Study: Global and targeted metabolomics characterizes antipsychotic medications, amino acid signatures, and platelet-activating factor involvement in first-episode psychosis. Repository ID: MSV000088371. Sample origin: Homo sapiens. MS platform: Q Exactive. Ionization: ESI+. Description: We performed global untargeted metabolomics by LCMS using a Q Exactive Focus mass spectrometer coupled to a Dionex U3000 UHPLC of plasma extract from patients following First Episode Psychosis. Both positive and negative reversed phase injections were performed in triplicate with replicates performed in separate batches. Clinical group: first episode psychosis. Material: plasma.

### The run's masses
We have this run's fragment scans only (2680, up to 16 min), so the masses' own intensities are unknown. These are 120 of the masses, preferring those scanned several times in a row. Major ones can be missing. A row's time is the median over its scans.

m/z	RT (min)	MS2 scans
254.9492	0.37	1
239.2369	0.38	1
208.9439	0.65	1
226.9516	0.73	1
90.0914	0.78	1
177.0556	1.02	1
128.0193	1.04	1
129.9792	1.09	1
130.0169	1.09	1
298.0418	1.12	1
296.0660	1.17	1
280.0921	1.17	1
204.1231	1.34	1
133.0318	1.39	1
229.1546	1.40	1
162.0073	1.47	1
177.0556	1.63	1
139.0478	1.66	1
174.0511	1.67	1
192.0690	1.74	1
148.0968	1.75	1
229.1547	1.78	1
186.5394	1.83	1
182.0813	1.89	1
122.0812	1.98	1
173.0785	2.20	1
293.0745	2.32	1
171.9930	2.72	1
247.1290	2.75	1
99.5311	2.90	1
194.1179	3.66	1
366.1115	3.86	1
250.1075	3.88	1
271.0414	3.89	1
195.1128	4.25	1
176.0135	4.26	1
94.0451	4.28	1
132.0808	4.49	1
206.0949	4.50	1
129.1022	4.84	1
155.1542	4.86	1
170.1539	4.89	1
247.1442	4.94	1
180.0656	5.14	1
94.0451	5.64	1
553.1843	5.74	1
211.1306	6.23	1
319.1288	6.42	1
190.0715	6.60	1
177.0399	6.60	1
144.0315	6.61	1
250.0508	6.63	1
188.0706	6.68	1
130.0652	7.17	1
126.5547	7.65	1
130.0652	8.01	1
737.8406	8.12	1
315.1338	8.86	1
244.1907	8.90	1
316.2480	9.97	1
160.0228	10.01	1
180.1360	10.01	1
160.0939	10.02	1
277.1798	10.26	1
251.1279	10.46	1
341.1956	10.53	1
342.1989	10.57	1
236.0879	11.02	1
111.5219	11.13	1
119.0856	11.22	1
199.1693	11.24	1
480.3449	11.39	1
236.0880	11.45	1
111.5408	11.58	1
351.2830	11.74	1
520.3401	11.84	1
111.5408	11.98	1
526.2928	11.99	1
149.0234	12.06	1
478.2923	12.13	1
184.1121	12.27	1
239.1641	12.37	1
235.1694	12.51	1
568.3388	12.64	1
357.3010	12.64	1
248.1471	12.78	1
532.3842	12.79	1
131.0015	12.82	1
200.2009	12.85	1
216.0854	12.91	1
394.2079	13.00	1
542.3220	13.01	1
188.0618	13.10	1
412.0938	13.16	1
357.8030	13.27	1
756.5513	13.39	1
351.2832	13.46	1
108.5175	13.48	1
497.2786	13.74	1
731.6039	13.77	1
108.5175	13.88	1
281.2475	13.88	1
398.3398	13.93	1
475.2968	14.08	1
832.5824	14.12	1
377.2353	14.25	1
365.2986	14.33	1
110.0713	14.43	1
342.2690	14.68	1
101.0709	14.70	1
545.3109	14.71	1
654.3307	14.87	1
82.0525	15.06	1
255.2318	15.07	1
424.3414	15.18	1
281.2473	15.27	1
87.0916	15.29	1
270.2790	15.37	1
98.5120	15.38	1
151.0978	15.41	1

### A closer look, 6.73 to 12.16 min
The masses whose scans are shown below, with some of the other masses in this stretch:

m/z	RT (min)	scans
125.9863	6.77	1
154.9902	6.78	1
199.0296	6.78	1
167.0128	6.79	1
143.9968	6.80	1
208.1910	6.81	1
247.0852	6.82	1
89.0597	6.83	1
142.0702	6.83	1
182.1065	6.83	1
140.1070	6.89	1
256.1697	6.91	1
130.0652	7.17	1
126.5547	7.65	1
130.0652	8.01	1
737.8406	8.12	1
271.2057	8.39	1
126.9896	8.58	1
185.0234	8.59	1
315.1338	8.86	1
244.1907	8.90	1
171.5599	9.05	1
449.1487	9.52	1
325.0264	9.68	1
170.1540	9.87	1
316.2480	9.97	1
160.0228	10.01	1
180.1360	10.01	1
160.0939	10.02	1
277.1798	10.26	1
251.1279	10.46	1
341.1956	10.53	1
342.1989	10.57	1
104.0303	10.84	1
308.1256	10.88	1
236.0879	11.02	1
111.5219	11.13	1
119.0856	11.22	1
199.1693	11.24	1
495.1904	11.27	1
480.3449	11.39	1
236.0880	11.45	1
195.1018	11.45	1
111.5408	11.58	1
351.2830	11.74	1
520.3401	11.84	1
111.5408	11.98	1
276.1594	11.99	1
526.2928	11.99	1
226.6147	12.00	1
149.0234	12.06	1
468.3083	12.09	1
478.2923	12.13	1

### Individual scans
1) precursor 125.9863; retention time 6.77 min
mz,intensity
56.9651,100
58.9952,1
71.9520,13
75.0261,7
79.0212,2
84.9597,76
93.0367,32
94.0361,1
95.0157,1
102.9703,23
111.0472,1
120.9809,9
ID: Reads as inorganic or metal-containing ion.

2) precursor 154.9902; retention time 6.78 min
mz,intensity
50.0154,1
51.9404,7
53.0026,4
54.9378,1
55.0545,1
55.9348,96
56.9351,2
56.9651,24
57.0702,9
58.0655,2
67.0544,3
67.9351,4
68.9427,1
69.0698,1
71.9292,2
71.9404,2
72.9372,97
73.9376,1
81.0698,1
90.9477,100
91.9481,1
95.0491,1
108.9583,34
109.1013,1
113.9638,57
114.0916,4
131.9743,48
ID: Reads as inorganic or metal-containing ion.

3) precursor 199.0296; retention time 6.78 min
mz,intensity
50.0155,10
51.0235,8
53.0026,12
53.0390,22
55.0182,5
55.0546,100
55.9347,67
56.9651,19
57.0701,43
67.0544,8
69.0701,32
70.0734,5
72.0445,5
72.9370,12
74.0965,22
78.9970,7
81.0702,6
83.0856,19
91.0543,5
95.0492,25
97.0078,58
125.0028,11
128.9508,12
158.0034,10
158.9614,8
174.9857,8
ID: Small ions: 72.0445 C3H6NO+.

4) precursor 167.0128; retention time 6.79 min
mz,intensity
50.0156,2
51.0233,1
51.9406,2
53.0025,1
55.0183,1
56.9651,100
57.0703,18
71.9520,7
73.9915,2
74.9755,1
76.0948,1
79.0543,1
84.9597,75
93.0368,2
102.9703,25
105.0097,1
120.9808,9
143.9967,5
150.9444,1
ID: Reads as inorganic or metal-containing ion.

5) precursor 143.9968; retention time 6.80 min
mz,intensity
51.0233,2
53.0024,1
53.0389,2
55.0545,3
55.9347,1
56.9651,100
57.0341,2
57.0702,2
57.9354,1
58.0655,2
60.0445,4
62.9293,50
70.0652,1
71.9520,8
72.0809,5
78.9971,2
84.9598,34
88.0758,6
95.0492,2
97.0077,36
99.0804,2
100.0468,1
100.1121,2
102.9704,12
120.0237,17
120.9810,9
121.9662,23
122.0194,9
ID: Reads as inorganic or metal-containing ion. A better scan would help confirm this.

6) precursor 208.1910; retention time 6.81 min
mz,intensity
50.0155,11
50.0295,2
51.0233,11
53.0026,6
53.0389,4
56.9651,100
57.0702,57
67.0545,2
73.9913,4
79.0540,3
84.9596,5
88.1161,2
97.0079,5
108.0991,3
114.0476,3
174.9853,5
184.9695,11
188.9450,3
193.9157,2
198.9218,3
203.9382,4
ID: Not annotated.

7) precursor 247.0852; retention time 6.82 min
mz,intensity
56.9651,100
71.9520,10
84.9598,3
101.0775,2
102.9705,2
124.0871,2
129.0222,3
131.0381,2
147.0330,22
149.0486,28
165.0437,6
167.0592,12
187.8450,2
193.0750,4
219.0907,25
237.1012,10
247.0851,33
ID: Reads as calcium adduct ion (CaC9H19O5+).

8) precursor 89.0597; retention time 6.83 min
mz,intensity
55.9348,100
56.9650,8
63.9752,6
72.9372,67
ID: Ion C4H9O2+, likely [M+H]+ of C4H8O2; structure open. Much of the strong signal is not assigned to this ion.

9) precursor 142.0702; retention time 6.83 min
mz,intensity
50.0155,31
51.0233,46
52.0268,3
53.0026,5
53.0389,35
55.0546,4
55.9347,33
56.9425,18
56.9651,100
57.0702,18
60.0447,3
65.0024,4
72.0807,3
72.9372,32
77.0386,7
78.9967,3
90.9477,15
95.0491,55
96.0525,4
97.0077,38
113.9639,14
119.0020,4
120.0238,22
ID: Small ions: 57.0702 C4H9+, 53.0389 C4H5+, 51.0233 C4H3+.

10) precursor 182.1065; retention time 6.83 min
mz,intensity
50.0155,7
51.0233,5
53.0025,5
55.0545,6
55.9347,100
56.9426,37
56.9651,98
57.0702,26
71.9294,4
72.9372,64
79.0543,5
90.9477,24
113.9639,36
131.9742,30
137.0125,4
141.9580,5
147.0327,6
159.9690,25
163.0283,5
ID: Small ions: 57.0702 C4H9+.

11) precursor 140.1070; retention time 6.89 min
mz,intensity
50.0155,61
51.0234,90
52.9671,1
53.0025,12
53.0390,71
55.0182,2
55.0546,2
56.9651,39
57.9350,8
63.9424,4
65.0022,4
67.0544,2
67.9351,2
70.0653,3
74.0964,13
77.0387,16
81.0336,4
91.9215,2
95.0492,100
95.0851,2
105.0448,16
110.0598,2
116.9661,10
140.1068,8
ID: Ion formula C8H14NO+; adduct and structure open.
Fragment ions:
140.1068 C8H14NO+ (precursor)
95.0492 C6H7O+ (C2H7N lost)
77.0387 C6H5+
74.0964 C4H12N+ (C4H2O lost)
53.0390 C4H5+ (C4H9NO lost)
53.0025 C3HO+ (C5H13N lost)
51.0234 C4H3+ (C4H11NO lost)
50.0155 C4H2+•

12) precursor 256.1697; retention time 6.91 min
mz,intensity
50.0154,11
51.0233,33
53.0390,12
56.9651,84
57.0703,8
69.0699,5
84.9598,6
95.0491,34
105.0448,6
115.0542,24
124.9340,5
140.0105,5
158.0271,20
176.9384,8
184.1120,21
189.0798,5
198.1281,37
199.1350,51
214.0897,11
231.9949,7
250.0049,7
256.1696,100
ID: Tentative composition C17H22NO+.
Fragment ions:
256.1696 C17H22NO+ (precursor)
199.1350 C14H17N+•
198.1281 C14H16N+ (C3H6O lost)
184.1120 C13H14N+ (C4H8O lost)
115.0542 C9H7+
95.0491 C6H7O+
69.0699 C5H9+
57.0703 C4H9+
53.0390 C4H5+
51.0233 C4H3+
50.0154 C4H2+•

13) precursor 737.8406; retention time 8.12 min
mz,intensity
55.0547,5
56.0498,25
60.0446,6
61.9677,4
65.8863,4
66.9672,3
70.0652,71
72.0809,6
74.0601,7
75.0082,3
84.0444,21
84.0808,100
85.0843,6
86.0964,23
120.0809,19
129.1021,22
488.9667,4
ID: Small ions: 120.0809 C8H10N+, 86.0964 C5H12N+, 84.0808 C5H10N+, 84.0444 C4H6NO+, 74.0601 C3H8NO+, 72.0809 C4H10N+, 70.0652 C4H8N+, 60.0446 C2H6NO+, 56.0498 C3H6N+. Often a marker: 120.0809 (phenylalanine immonium), 86.0964 (leucine or isoleucine immonium), 84.0808 (lysine or pipecolate immonium); isomers are possible.

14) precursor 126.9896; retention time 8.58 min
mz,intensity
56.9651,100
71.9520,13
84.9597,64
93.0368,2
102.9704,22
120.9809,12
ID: Reads as inorganic or metal-containing ion.

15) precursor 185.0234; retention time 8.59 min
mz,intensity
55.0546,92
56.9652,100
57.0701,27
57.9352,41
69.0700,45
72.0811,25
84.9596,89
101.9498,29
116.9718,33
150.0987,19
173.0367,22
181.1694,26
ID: Not annotated.

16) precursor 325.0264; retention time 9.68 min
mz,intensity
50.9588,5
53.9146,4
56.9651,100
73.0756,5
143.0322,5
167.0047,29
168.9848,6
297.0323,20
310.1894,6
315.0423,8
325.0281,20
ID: Neutral losses: CO to 297.0323. Small ions: 73.0756 C3H9N2+.

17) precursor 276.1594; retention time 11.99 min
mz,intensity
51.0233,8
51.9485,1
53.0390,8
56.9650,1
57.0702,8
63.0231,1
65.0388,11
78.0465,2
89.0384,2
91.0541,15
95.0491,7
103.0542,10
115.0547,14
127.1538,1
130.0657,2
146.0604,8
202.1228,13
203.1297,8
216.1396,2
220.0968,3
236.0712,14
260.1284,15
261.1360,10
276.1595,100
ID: Ion C16H22NO3+, likely [M+H]+ of C16H21NO3; structure open. Class: Benzoxazoles.
Fragment ions:
276.1595 C16H22NO3+ (precursor)
261.1360 C15H19NO3+•
260.1284 C15H18NO3+ (CH4 lost)
220.0968 C12H14NO3+ (C4H8 lost)
203.1297 C13H17NO+•
202.1228 C13H16NO+ (C3H6O2 lost)
146.0604 C9H8NO+
130.0657 C9H8N+
115.0547 C9H7+
103.0542 C8H7+
95.0491 C6H7O+
91.0541 C7H7+
89.0384 C7H5+
78.0465 C6H6+•
65.0388 C5H5+
63.0231 C5H3+
57.0702 C4H9+
53.0390 C4H5+
51.0233 C4H3+

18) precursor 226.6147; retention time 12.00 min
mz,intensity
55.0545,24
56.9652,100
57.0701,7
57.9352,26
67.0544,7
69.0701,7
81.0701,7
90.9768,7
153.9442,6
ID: Unassigned.

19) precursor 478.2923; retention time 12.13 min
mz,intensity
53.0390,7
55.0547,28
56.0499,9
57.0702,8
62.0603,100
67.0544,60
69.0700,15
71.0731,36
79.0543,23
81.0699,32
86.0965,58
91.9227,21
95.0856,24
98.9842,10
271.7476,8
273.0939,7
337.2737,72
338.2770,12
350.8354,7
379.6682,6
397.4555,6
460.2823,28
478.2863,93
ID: Lipid: LPE 18:2 (C23H44NO7P, [M+H]+). The chain is known only by its carbons and double bonds.
Fragment ions:
460.2823 C23H43NO6P+ (H2O lost)
337.2737 C21H37O3+
98.9842 H4O4P+
95.0856 C7H11+
81.0699 C6H9+
79.0543 C6H7+
69.0700 C5H9+
67.0544 C5H7+
62.0603 C2H8NO+
57.0702 C4H9+
56.0499 C3H6N+
55.0547 C4H7+
53.0390 C4H5+

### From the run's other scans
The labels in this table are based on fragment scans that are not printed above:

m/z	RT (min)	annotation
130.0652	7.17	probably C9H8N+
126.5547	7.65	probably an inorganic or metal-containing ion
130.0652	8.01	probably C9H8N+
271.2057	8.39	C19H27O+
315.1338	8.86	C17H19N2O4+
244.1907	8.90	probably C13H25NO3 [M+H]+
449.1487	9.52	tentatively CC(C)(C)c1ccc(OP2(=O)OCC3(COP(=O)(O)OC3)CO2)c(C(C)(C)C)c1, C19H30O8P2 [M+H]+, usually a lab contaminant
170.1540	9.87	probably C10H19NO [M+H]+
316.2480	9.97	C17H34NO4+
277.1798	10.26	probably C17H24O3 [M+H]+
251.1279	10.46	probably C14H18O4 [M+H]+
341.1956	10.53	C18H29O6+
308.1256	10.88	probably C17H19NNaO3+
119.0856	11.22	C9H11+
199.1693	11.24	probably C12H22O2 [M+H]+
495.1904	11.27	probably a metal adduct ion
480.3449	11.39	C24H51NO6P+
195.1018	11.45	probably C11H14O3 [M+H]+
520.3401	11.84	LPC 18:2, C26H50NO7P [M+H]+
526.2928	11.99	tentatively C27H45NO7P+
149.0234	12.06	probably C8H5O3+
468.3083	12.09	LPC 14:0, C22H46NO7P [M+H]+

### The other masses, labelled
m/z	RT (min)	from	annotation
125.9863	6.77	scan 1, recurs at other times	probably an inorganic or metal-containing ion (perhaps background, or a peak's tail)
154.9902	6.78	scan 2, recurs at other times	probably an inorganic or metal-containing ion (perhaps background, or a peak's tail)
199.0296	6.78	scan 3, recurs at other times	unlabelled (perhaps background, or a peak's tail)
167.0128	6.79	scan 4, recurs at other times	probably an inorganic or metal-containing ion (perhaps background, or a peak's tail)
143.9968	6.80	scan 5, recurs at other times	probably an inorganic or metal-containing ion (perhaps background, or a peak's tail)
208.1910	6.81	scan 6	unlabelled
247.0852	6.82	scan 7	probably a calcium adduct ion
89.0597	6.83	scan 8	probably C4H8O2 [M+H]+ (the spectrum may be mixed)
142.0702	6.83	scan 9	unlabelled
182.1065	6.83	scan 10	unlabelled
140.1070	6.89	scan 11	C8H14NO+
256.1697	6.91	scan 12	tentatively C17H22NO+
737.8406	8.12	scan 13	unlabelled
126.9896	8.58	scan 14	probably an inorganic or metal-containing ion
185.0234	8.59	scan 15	unlabelled
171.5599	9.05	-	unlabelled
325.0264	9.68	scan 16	unlabelled
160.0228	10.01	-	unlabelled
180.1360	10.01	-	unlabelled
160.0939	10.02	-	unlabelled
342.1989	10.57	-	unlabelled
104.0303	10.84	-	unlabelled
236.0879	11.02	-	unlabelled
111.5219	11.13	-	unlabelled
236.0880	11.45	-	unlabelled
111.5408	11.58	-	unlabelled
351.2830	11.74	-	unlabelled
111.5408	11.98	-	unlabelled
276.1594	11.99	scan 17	probably C16H21NO3 [M+H]+
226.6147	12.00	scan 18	unlabelled
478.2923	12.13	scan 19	LPE 18:2, C23H44NO7P [M+H]+